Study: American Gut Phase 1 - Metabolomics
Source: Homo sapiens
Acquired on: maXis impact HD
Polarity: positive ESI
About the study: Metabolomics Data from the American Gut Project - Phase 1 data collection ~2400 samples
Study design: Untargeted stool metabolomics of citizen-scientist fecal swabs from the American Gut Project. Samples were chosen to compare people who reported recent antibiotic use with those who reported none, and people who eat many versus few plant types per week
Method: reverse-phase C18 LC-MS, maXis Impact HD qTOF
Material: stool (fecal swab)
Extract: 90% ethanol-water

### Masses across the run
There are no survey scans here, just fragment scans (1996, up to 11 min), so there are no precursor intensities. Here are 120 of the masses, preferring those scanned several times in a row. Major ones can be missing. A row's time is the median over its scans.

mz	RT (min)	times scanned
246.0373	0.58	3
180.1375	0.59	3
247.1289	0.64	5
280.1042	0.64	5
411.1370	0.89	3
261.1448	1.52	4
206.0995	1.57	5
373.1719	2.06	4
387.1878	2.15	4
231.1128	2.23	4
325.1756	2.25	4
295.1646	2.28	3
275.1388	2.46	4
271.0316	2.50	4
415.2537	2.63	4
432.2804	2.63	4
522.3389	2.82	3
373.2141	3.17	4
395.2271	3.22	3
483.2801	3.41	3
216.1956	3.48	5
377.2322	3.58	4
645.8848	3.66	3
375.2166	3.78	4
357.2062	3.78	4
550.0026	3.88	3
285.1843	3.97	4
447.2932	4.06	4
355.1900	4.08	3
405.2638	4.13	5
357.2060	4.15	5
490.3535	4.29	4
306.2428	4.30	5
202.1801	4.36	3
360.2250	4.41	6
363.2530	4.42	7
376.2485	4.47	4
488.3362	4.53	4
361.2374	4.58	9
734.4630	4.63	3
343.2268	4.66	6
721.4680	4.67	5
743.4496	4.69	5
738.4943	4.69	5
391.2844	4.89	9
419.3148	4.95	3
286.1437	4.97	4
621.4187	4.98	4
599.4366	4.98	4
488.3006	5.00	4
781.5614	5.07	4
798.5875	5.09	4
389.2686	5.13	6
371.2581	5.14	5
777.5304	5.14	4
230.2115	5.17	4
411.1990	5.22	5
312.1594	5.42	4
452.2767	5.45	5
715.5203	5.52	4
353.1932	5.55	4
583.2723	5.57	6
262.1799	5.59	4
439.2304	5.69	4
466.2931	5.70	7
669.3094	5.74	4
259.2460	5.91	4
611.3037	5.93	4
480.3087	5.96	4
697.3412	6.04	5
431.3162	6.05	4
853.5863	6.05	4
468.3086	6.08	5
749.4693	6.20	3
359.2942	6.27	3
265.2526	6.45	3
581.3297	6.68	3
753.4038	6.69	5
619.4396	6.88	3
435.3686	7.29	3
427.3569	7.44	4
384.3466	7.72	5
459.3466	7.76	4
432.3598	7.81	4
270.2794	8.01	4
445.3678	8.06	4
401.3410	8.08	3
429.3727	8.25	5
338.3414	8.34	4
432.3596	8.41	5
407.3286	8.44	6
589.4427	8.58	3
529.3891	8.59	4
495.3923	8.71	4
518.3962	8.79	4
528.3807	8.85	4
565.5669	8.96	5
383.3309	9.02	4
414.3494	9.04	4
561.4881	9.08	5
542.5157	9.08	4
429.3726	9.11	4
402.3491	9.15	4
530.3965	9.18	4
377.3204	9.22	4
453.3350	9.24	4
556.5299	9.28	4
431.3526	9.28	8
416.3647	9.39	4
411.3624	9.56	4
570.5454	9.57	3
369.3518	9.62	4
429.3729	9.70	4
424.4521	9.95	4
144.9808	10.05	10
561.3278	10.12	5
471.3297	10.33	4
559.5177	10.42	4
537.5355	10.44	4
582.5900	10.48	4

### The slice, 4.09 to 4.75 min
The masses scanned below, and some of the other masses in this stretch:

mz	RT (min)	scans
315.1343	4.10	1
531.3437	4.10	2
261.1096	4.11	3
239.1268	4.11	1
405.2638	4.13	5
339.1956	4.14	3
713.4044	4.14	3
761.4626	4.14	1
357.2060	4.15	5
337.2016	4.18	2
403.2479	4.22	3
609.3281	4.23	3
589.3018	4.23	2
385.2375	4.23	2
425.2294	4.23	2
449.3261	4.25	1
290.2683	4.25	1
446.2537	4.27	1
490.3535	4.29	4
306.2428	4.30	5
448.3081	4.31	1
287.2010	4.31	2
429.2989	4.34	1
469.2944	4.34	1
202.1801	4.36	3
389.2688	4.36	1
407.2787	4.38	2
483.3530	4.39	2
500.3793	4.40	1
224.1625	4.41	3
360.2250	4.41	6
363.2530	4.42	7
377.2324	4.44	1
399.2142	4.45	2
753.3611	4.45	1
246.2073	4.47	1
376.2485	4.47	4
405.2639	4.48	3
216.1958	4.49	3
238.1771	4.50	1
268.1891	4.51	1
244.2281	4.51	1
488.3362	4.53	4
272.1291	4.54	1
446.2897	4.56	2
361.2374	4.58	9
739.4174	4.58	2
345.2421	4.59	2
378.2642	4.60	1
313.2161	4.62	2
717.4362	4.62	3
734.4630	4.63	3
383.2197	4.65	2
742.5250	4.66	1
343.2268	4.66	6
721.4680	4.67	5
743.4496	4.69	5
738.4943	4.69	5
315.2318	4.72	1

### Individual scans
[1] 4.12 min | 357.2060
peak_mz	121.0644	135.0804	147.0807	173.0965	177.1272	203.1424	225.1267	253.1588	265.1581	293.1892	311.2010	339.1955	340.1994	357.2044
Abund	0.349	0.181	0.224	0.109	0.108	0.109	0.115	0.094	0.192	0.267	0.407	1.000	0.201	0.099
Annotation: The ion is C22H29O4+. Confidence 1.00. Class: Steroids and steroid derivatives.
Peaks: 121.0644 C8H9O+; 135.0804 C9H11O+; 147.0807 C10H11O+; 173.0965 C12H13O+ loss of C10H16O3; 177.1272 C12H17O+ loss of C10H12O3; 203.1424 C14H19O+ loss of C8H10O3; 225.1267 C16H17O+ loss of C6H12O3; 253.1588 C18H21O+ loss of C4H8O3; 265.1581 C19H21O+ loss of C3H8O3; 293.1892 C21H25O+ loss of CH2O2 + H2O; 311.2010 C21H27O2+ loss of CH2O2; 339.1955 C22H27O3+ loss of H2O; 357.2044 C22H29O4+ precursor

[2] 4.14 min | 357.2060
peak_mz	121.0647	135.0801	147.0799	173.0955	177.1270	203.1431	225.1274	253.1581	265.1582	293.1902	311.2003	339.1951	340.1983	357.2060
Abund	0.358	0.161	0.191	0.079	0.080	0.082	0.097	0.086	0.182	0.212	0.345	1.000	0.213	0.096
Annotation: The ion is C22H29O4+. Confidence 1.00. Class: Steroids and steroid derivatives.
Peaks: 121.0647 C8H9O+; 135.0801 C9H11O+; 147.0799 C10H11O+; 173.0955 C12H13O+ loss of C10H16O3; 177.1270 C12H17O+ loss of C10H12O3; 203.1431 C14H19O+ loss of C8H10O3; 225.1274 C16H17O+ loss of C6H12O3; 253.1581 C18H21O+ loss of C4H8O3; 265.1582 C19H21O+ loss of C3H8O3; 293.1902 C21H25O+ loss of CH2O2 + H2O; 311.2003 C21H27O2+ loss of CH2O2; 339.1951 C22H27O3+ loss of H2O; 357.2060 C22H29O4+ precursor

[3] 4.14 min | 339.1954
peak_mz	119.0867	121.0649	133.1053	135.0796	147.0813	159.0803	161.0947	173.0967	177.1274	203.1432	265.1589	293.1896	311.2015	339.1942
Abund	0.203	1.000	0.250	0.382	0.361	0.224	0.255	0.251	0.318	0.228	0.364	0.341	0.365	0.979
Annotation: The ion is C22H27O3+. Confidence 1.00. Class: Steroids and steroid derivatives.
Peaks: 121.0649 C8H9O+; 135.0796 C9H11O+; 147.0813 C10H11O+ loss of C12H16O2; 159.0803 C11H11O+ loss of C11H16O2; 173.0967 C12H13O+ loss of C10H14O2; 177.1274 C12H17O+ loss of C10H10O2; 203.1432 C14H19O+ loss of C8H8O2; 265.1589 C19H21O+ loss of C3H6O2; 293.1896 C21H25O+ loss of CH2O2; 339.1942 C22H27O3+ precursor

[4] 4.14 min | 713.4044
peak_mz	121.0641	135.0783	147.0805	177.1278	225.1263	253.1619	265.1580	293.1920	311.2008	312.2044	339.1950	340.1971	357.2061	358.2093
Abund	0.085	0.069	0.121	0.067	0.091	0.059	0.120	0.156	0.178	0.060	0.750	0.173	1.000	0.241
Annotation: The ion is C44H57O8+. Confidence 0.94.
Peaks: 121.0641 C8H9O+; 147.0805 C10H11O+; 177.1278 C12H17O+; 225.1263 C16H17O+; 265.1580 C19H21O+; 311.2008 C21H27O2+; 339.1950 C22H27O3+; 357.2061 C22H29O4+

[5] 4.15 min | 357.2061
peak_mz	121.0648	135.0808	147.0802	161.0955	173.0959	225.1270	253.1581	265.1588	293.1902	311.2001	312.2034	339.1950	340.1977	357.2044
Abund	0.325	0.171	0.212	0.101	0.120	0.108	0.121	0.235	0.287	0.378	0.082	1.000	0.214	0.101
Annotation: The ion is C22H29O4+. Confidence 1.00. Class: Steroids and steroid derivatives.
Peaks: 121.0648 C8H9O+; 135.0808 C9H11O+; 147.0802 C10H11O+; 161.0955 C11H13O+ loss of C11H16O3; 173.0959 C12H13O+ loss of C10H16O3; 225.1270 C16H17O+ loss of C6H12O3; 253.1581 C18H21O+ loss of C4H8O3; 265.1588 C19H21O+ loss of C3H8O3; 293.1902 C21H25O+ loss of CH2O2 + H2O; 311.2001 C21H27O2+ loss of CH2O2; 339.1950 C22H27O3+ loss of H2O; 357.2044 C22H29O4+ precursor

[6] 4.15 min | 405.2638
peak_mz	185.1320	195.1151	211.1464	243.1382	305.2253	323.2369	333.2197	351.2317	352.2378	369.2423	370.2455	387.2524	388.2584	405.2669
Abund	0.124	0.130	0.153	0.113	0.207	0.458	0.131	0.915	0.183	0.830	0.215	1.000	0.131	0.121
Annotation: Tentative: 3a-7,12-diketo-cholanic-acid (C24H36O5, [M+H]+), CC(CCC(=O)O)C1CCC2C3C(=O)CC4CC(O)CCC4(C)C3CC(=O)C12C, or a close isomer. (Steroids and steroid derivatives).
Peaks: 185.1320 C14H17+; 243.1382 C16H19O2+ loss of C8H18O3; 305.2253 C23H29+; 323.2369 C23H31O+; 351.2317 C24H31O2+ loss of 3 H2O; 369.2423 C24H33O3+ loss of 2 H2O; 387.2524 C24H35O4+ loss of H2O; 405.2669 C24H37O5+ precursor

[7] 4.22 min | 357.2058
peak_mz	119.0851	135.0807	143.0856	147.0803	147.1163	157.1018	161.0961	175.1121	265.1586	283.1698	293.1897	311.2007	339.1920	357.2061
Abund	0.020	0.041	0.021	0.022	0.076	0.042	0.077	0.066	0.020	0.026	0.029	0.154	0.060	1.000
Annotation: The ion is C22H29O4+. Confidence 0.99.
Peaks: 119.0851 C9H11+; 135.0807 C9H11O+; 143.0856 C11H11+; 147.0803 C10H11O+; 147.1163 C11H15+; 157.1018 C12H13+; 161.0961 C11H13O+ loss of C11H16O3; 175.1121 C12H15O+ loss of C10H14O3; 265.1586 C19H21O+ loss of C3H8O3; 283.1698 C19H23O2+ loss of C3H6O2; 293.1897 C21H25O+ loss of CH2O2 + H2O; 311.2007 C21H27O2+ loss of CH2O2; 357.2061 C22H29O4+ precursor

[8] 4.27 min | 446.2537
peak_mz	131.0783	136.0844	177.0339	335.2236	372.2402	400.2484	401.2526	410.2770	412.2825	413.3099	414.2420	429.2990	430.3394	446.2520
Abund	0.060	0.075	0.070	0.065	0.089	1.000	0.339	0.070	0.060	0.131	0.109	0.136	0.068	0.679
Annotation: C25H36NO6+; most likely C25H35NO6 as [M+H]+. No structure assigned. Confidence 0.77.
Ranked candidates for C25H35NO6 [M+H]+: 0.21 Zopfiellamide A, CC1C=CC2CCCCC2C1C=CC(O)=C1C(=O)C(CC(O)(C(=O)O)C(C)C)N(C)C1=O; 0.79 other
Peaks: 400.2484 C24H34NO4+ loss of CH2O2; 446.2520 C25H36NO6+ precursor

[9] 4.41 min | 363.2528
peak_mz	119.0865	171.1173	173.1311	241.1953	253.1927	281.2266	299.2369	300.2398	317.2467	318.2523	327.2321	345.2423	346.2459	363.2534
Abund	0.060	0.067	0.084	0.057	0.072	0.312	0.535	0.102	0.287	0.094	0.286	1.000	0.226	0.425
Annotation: C22H35O4+; most likely C22H34O4 as [M+H]+. No structure assigned. Confidence 0.94.
Peaks: 171.1173 C13H15+ loss of C9H20O4; 241.1953 C18H25+ loss of C4H10O4; 281.2266 C21H29+; 299.2369 C21H31O+ loss of CH2O2 + H2O; 317.2467 C21H33O2+ loss of CH2O2; 327.2321 C22H31O2+ loss of 2 H2O; 345.2423 C22H33O3+ loss of H2O; 363.2534 C22H35O4+ precursor

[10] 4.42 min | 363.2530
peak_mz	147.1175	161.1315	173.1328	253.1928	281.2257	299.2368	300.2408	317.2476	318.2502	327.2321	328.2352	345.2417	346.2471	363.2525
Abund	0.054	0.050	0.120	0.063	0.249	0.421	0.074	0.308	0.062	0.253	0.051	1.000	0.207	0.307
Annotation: C22H35O4+; most likely C22H34O4 as [M+H]+. No structure assigned. Confidence 0.95.
Peaks: 147.1175 C11H15+; 161.1315 C12H17+; 173.1328 C13H17+ loss of C9H18O4; 281.2257 C21H29+; 299.2368 C21H31O+ loss of CH2O2 + H2O; 317.2476 C21H33O2+ loss of CH2O2; 327.2321 C22H31O2+ loss of 2 H2O; 345.2417 C22H33O3+ loss of H2O; 363.2525 C22H35O4+ precursor

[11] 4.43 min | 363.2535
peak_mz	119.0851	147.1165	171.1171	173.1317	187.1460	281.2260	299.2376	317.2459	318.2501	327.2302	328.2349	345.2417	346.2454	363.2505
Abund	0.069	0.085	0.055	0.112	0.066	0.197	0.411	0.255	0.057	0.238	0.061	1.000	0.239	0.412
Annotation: C22H35O4+; most likely C22H34O4 as [M+H]+. No structure assigned. Confidence 0.94.
Peaks: 119.0851 C9H11+; 147.1165 C11H15+; 171.1171 C13H15+ loss of C9H20O4; 173.1317 C13H17+ loss of C9H18O4; 281.2260 C21H29+; 299.2376 C21H31O+ loss of CH2O2 + H2O; 345.2417 C22H33O3+ loss of H2O; 363.2505 C22H35O4+ precursor

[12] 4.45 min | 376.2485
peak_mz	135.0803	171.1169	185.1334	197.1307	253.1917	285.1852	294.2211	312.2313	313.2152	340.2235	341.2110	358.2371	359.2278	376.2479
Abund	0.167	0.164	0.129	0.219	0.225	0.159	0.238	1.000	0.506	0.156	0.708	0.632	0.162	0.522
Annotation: The ion is C22H34NO4+. Confidence 0.95.
Peaks: 135.0803 C9H11O+; 171.1169 C13H15+; 285.1852 C19H25O2+ loss of C3H9NO2; 294.2211 C21H28N+; 312.2313 C21H30NO+ loss of CH2O2 + H2O; 313.2152 C21H29O2+ loss of CH5NO2; 341.2110 C22H29O3+ loss of H2O + NH3; 358.2371 C22H32NO3+ loss of H2O; 376.2479 C22H34NO4+ precursor

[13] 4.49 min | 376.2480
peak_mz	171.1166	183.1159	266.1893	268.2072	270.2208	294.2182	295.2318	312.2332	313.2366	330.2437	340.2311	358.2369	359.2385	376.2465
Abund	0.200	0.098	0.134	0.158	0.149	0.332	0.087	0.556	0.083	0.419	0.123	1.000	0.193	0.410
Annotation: C22H34NO4+; most likely C22H33NO4 as [M+H]+. No structure assigned. Confidence 0.83.
Peaks: 171.1166 C13H15+; 183.1159 C14H15+ loss of C8H19NO4; 266.1893 C19H24N+; 270.2208 C19H28N+ loss of C3H6O4; 294.2182 C18H30O3+•; 358.2369 C22H32NO3+ loss of H2O; 376.2465 C22H34NO4+ precursor

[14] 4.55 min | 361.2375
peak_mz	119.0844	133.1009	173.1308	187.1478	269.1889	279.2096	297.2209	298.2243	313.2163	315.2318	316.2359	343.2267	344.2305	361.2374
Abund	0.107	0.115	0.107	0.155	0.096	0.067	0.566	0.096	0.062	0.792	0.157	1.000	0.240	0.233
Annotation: C22H33O4+; most likely C22H32O4 as [M+H]+. No structure assigned. Confidence 0.95.
Ranked candidates for C22H32O4 [M+H]+: 0.10 CC(C(=O)O)C1CCC2C3CCC4CC5CCC4(C)C3(O5)C(=O)CC12C; 0.03 CC(=O)C1(O)CCC2C3CC=C4CC(OC=O)CCC4(C)C3CCC21C; 0.03 CC(=O)C1(C(=O)O)CCC2C3CC=C4CC(O)CCC4(C)C3CCC21C; 0.84 other
Peaks: 133.1009 C10H13+; 187.1478 C14H19+ loss of C8H14O4; 269.1889 C19H25O+ loss of C3H8O3; 279.2096 C21H27+; 297.2209 C21H29O+ loss of CH2O2 + H2O; 313.2163 C21H29O2+ loss of CH4O2; 315.2318 C21H31O2+ loss of CH2O2; 343.2267 C22H31O3+ loss of H2O; 361.2374 C22H33O4+ precursor

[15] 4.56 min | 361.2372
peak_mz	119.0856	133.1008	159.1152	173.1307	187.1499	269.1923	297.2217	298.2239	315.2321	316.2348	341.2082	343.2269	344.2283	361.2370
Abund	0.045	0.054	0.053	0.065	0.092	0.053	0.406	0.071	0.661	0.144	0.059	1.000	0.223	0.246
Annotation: C22H33O4+; most likely C22H32O4 as [M+H]+. No structure assigned. Confidence 0.96.
Ranked candidates for C22H32O4 [M+H]+: 0.10 CC(C(=O)O)C1CCC2C3CCC4CC5CCC4(C)C3(O5)C(=O)CC12C; 0.03 CC(=O)C1(O)CCC2C3CC=C4CC(OC=O)CCC4(C)C3CCC21C; 0.03 CC(=O)C1(C(=O)O)CCC2C3CC=C4CC(O)CCC4(C)C3CCC21C; 0.84 other
Peaks: 119.0856 C9H11+; 133.1008 C10H13+; 297.2217 C21H29O+ loss of CH2O2 + H2O; 315.2321 C21H31O2+ loss of CH2O2; 343.2269 C22H31O3+ loss of H2O; 361.2370 C22H33O4+ precursor

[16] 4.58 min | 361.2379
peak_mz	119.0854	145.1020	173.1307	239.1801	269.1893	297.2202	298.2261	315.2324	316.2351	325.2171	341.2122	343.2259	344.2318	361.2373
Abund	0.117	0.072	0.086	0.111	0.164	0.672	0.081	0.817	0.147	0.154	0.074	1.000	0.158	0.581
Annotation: C22H33O4+; most likely C22H32O4 as [M+H]+. No structure assigned. Confidence 0.94.
Ranked candidates for C22H32O4 [M+H]+: 0.10 CC(C(=O)O)C1CCC2C3CCC4CC5CCC4(C)C3(O5)C(=O)CC12C; 0.03 CC(=O)C1(O)CCC2C3CC=C4CC(OC=O)CCC4(C)C3CCC21C; 0.03 CC(=O)C1(C(=O)O)CCC2C3CC=C4CC(O)CCC4(C)C3CCC21C; 0.84 other
Peaks: 119.0854 C9H11+; 145.1020 C11H13+; 239.1801 C18H23+ loss of C4H10O4; 269.1893 C19H25O+ loss of C3H8O3; 297.2202 C21H29O+ loss of CH2O2 + H2O; 315.2324 C21H31O2+ loss of CH2O2; 343.2259 C22H31O3+ loss of H2O; 361.2373 C22H33O4+ precursor

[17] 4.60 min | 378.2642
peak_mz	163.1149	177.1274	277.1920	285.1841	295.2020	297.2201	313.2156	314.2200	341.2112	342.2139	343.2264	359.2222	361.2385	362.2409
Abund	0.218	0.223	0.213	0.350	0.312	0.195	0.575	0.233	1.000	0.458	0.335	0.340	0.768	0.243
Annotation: Comes out with scan 14, and together they fit one molecule, C22H32O4, as [M+H]+ there and [M+NH4]+ here. That would make the ion C22H36NO4+.

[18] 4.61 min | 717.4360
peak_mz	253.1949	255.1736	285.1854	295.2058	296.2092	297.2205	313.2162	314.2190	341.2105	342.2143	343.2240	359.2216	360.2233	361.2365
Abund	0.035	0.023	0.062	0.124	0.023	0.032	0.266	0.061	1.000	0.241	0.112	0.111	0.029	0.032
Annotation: The ion is C44H61O8+. Confidence 0.96. Class: Steroids and steroid derivatives.
Peaks: 285.1854 C19H25O2+; 295.2058 C21H27O+; 313.2162 C21H29O2+; 341.2105 C22H29O3+; 359.2216 C22H31O4+

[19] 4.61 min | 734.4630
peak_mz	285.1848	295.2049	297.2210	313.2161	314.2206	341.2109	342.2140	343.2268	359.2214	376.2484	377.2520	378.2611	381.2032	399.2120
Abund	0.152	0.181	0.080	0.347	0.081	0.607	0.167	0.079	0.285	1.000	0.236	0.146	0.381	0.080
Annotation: The ion is C44H64NO8+. This ion alone may not settle the call. Confidence 0.92.
Peaks: 285.1848 C19H25O2+; 295.2049 C21H27O+; 297.2210 C21H29O+; 313.2161 C21H29O2+; 341.2109 C22H29O3+; 343.2268 C22H31O3+; 359.2214 C22H31O4+; 376.2484 C22H34NO4+

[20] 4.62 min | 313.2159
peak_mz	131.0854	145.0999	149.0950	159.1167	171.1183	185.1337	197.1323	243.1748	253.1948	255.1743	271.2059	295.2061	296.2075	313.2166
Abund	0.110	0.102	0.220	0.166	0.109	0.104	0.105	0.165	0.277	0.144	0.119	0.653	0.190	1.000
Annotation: The ion is C21H29O2+. Confidence 1.00. Class: Steroids and steroid derivatives.
Ranked candidates: 0.26 dydrogesterone, CC(=O)C1CCC2C3C=CC4=CC(=O)CCC4(C)C3CCC12C as [M+H]+; 0.08 CC12CCC(O)CC1=CCC1C2CCC2(C)C1CC1CC(=O)OC12 as [M+H-H2O]+; 0.05 6beta-hydroxyprogesterone, CC(=O)C1CCC2C3CC(O)C4=CC(=O)CCC4(C)C3CCC12C as [M+H-H2O]+; 0.61 other
Peaks: 131.0854 C10H11+ loss of C11H18O2; 149.0950 C10H13O+ loss of C11H16O; 159.1167 C12H15+ loss of C9H14O2; 197.1323 C15H17+ loss of C6H12O2; 243.1748 C17H23O+ loss of C4H6O; 253.1948 C19H25+ loss of C2H4O2; 255.1743 C18H23O+ loss of C3H6O; 271.2059 C19H27O+ loss of C2H2O; 295.2061 C21H27O+ loss of H2O; 313.2166 C21H29O2+ precursor

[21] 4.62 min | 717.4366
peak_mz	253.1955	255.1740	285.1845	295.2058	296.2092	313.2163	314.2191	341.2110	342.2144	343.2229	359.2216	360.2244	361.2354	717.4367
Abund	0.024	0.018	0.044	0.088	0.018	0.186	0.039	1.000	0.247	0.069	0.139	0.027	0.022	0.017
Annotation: The ion is C44H61O8+. Confidence 0.96. Class: Steroids and steroid derivatives.
Peaks: 285.1845 C19H25O2+; 295.2058 C21H27O+; 313.2163 C21H29O2+; 341.2110 C22H29O3+; 359.2216 C22H31O4+; 717.4367 C44H61O8+ precursor

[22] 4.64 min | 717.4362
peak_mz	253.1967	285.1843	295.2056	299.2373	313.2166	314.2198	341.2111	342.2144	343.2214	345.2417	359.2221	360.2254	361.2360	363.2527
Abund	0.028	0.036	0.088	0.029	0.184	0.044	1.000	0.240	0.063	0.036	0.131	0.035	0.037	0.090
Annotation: The ion is C44H61O8+. Confidence 0.96. Class: Steroids and steroid derivatives.
Peaks: 295.2056 C21H27O+; 313.2166 C21H29O2+; 341.2111 C22H29O3+; 359.2221 C22H31O4+; 363.2527 C22H35O4+

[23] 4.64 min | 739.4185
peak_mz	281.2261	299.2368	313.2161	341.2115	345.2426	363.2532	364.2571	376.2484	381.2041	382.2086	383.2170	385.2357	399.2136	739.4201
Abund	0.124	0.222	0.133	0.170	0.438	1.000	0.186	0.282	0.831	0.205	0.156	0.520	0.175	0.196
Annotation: The ion is C44H60NaO8+. This ion alone may not settle the call. Confidence 0.91.
Peaks: 281.2261 C21H29+; 299.2368 C21H31O+; 313.2161 C21H29O2+; 341.2115 C22H29O3+; 345.2426 C22H33O3+; 363.2532 C22H35O4+; 381.2041 C22H30NaO4+; 385.2357 C22H34NaO4+; 399.2136 C22H32NaO5+; 739.4201 C44H60NaO8+ precursor

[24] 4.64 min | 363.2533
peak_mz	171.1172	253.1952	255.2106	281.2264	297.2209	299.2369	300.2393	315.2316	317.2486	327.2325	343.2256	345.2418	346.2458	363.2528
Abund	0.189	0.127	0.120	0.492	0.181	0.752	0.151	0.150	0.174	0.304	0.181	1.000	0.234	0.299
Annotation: The ion is C22H35O4+. Confidence 1.00.
Peaks: 171.1172 C13H15+ loss of C9H20O4; 253.1952 C19H25+; 255.2106 C19H27+ loss of C3H8O4; 281.2264 C21H29+; 297.2209 C21H29O+; 299.2369 C21H31O+ loss of CH2O2 + H2O; 315.2316 C21H31O2+ loss of CH4O2; 327.2325 C22H31O2+ loss of 2 H2O; 345.2418 C22H33O3+ loss of H2O; 363.2528 C22H35O4+ precursor

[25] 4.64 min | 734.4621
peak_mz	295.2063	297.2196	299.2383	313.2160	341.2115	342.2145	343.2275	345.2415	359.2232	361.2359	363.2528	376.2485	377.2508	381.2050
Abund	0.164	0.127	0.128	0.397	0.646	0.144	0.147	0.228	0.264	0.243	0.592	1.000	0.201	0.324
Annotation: Tentative composition C44H64NO8+. This ion alone may not settle the call. Confidence 0.84.
Peaks: 295.2063 C21H27O+; 313.2160 C21H29O2+; 341.2115 C22H29O3+; 343.2275 C22H31O3+; 345.2415 C22H33O3+; 359.2232 C25H29NO+•; 363.2528 C22H35O4+; 376.2485 C22H34NO4+; 381.2050 C24H29O4+

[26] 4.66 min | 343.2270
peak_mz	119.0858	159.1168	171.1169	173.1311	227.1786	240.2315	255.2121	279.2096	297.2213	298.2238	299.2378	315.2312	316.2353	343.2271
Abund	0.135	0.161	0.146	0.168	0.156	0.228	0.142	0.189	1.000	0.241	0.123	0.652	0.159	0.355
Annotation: The ion is C22H31O3+. Confidence 1.00.
Peaks: 119.0858 C9H11+; 159.1168 C12H15+ loss of C10H16O3; 171.1169 C13H15+ loss of C9H16O3; 227.1786 C17H23+ loss of C5H8O3; 279.2096 C21H27+ loss of CH2O2 + H2O; 297.2213 C21H29O+ loss of CH2O2; 315.2312 C21H31O2+ loss of CO; 343.2271 C22H31O3+ precursor

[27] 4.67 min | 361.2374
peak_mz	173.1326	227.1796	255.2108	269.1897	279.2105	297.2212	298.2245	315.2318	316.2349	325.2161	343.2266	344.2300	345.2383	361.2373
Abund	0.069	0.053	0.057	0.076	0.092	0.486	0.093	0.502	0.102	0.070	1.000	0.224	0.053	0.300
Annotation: The ion is C22H33O4+. Confidence 1.00.
Peaks: 173.1326 C13H17+ loss of C9H16O4; 227.1796 C17H23+ loss of C5H10O4; 255.2108 C19H27+ loss of C3H6O4; 269.1897 C19H25O+ loss of C3H8O3; 279.2105 C21H27+; 297.2212 C21H29O+ loss of CH2O2 + H2O; 315.2318 C21H31O2+ loss of CH2O2; 325.2161 C22H29O2+ loss of 2 H2O; 343.2266 C22H31O3+ loss of H2O; 361.2373 C22H33O4+ precursor

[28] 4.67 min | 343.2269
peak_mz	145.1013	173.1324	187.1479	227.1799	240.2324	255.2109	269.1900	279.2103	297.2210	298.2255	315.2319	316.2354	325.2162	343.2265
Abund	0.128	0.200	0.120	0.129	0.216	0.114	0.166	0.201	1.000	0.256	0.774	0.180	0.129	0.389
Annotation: The ion is C22H31O3+. Confidence 1.00.
Peaks: 145.1013 C11H13+ loss of C11H18O3; 173.1324 C13H17+ loss of C9H14O3; 187.1479 C14H19+ loss of C8H12O3; 227.1799 C17H23+ loss of C5H8O3; 255.2109 C19H27+ loss of C3H4O3; 269.1900 C19H25O+ loss of C3H6O2; 279.2103 C21H27+ loss of CH2O2 + H2O; 297.2210 C21H29O+ loss of CH2O2; 315.2319 C21H31O2+ loss of CO; 325.2162 C22H29O2+ loss of H2O; 343.2265 C22H31O3+ precursor

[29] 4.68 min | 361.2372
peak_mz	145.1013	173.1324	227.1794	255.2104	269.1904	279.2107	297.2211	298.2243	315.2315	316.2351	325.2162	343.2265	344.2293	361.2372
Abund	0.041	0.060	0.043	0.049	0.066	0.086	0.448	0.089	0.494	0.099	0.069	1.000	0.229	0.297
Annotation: The ion is C22H33O4+. Confidence 1.00.
Peaks: 145.1013 C11H13+; 173.1324 C13H17+ loss of C9H16O4; 227.1794 C17H23+ loss of C5H10O4; 255.2104 C19H27+ loss of C3H6O4; 269.1904 C19H25O+ loss of C3H8O3; 279.2107 C21H27+; 297.2211 C21H29O+ loss of CH2O2 + H2O; 315.2315 C21H31O2+ loss of CH2O2; 325.2162 C22H29O2+ loss of 2 H2O; 343.2265 C22H31O3+ loss of H2O; 361.2372 C22H33O4+ precursor

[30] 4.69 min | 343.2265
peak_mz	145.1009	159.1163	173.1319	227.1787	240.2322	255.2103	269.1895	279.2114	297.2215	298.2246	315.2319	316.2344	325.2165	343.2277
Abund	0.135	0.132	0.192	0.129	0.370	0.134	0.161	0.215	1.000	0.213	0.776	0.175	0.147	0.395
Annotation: The ion is C22H31O3+. Confidence 1.00.
Peaks: 145.1009 C11H13+ loss of C11H18O3; 159.1163 C12H15+ loss of C10H16O3; 173.1319 C13H17+ loss of C9H14O3; 227.1787 C17H23+ loss of C5H8O3; 255.2103 C19H27+ loss of C3H4O3; 269.1895 C19H25O+ loss of C3H6O2; 279.2114 C21H27+ loss of CH2O2 + H2O; 297.2215 C21H29O+ loss of CH2O2; 315.2319 C21H31O2+ loss of CO; 325.2165 C22H29O2+ loss of H2O; 343.2277 C22H31O3+ precursor

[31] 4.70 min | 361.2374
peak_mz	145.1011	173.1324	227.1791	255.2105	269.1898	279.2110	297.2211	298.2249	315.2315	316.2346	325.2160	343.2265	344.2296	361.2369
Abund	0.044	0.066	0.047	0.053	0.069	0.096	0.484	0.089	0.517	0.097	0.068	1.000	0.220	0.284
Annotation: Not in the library, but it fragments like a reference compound (C=CC1(C)CC(O)C2(CCC3C(C)(C(=O)O)CCCC3(C)C2=O)C1) offset by +26.0157 = +C2H2. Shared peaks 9, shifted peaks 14. That gives C22H32O4 ([M+H]+). Treat the relationship as a lead only.
Peaks: 145.1011 C11H13+; 173.1324 C13H17+ loss of C9H16O4; 227.1791 C17H23+ loss of C5H10O4; 255.2105 C19H27+ loss of C3H6O4; 279.2110 C21H27+; 297.2211 C21H29O+ loss of CH2O2 + H2O; 315.2315 C21H31O2+ loss of CH2O2; 325.2160 C22H29O2+ loss of 2 H2O; 343.2265 C22H31O3+ loss of H2O; 361.2369 C22H33O4+ precursor

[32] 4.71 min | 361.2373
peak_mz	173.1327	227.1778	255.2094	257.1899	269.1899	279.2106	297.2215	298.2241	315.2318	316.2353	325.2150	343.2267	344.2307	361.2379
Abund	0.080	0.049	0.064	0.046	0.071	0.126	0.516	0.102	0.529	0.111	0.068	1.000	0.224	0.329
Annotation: The ion is C22H33O4+. Confidence 1.00.
Peaks: 173.1327 C13H17+ loss of C9H16O4; 257.1899 C18H25O+ loss of C4H8O3; 269.1899 C19H25O+ loss of C3H8O3; 279.2106 C21H27+; 297.2215 C21H29O+ loss of CH2O2 + H2O; 315.2318 C21H31O2+ loss of CH2O2; 343.2267 C22H31O3+ loss of H2O; 361.2379 C22H33O4+ precursor

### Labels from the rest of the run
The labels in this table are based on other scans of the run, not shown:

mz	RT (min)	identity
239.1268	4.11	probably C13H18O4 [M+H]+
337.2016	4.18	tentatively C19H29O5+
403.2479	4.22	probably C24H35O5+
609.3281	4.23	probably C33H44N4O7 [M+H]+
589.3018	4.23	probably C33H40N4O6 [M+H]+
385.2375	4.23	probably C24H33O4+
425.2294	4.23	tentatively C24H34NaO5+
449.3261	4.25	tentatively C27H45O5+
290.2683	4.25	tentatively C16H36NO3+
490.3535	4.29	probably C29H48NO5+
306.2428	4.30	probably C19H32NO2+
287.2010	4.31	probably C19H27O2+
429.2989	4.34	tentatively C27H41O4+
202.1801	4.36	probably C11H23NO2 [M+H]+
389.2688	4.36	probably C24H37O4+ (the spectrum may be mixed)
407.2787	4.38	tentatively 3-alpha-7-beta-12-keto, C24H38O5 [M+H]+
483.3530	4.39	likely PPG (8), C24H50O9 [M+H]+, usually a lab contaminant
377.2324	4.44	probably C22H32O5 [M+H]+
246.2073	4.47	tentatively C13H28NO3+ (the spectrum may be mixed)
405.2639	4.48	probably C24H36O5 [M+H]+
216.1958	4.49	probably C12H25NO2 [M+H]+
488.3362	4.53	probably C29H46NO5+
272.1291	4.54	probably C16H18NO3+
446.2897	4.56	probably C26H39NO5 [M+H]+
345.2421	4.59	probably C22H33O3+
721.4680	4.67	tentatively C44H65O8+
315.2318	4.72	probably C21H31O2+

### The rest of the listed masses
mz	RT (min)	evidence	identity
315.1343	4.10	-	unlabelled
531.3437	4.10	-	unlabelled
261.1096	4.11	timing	probably [M+Na]+ of the molecule that gives 239.1268 (C13H18O4)
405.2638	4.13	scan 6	tentatively 3a-7,12-diketo-cholanic-acid or an isomer, C24H36O5 [M+H]+
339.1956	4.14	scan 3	C22H27O3+
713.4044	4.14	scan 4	C44H57O8+
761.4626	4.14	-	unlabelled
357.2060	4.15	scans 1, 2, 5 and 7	C22H29O4+
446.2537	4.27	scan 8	probably C25H35NO6 [M+H]+
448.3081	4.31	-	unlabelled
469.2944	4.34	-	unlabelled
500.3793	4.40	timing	probably [M+NH4]+ of the molecule that gives 483.3530 (likely PPG (8)), usually a lab contaminant
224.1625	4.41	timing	probably [M+Na]+ of the molecule that gives 202.1801 (C11H23NO2)
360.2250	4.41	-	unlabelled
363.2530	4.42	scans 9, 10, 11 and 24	probably C22H34O4 [M+H]+
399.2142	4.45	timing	probably [M+Na]+ of the molecule that gives 377.2324 (C22H32O5)
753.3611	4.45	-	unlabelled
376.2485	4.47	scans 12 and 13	probably C22H33NO4 [M+H]+
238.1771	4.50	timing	probably [M+Na]+ of the molecule that gives 216.1958 (C12H25NO2)
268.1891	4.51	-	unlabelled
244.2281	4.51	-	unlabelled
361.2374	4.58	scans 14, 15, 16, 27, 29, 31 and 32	probably C22H32O4 [M+H]+
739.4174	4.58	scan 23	probably C44H60NaO8+
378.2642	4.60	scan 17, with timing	probably [M+NH4]+ of the molecule that gives 361.2374 (C22H32O4)
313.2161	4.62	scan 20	C21H29O2+
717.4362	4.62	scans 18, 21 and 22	C44H61O8+
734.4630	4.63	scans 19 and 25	probably C44H64NO8+
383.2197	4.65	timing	probably [M+Na]+ of the molecule that gives 361.2374 (C22H32O4)
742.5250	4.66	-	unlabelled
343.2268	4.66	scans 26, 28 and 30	C22H31O3+
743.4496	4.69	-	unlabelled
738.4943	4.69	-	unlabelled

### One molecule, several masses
- At 4.11 min, 2 masses probably come from one molecule, C13H18O4: 239.1268 [M+H]+ and 261.1096 [M+Na]+.
- At 4.36 min, 2 masses probably come from one molecule, C11H23NO2: 202.1801 [M+H]+ and 224.1625 [M+Na]+.
- At 4.39 min, 2 masses probably come from one molecule, likely PPG (8) (C24H50O9), usually a lab contaminant: 483.3530 [M+H]+ and 500.3793 [M+NH4]+.
- At 4.44 min, 2 masses probably come from one molecule, C22H32O5: 377.2324 [M+H]+ and 399.2142 [M+Na]+.
- At 4.49 min, 2 masses probably come from one molecule, C12H25NO2: 216.1958 [M+H]+ and 238.1771 [M+Na]+.
- At 4.58 min, 3 masses probably come from one molecule, C22H32O4: 361.2374 [M+H]+, 383.2197 [M+Na]+ and 378.2642 [M+NH4]+.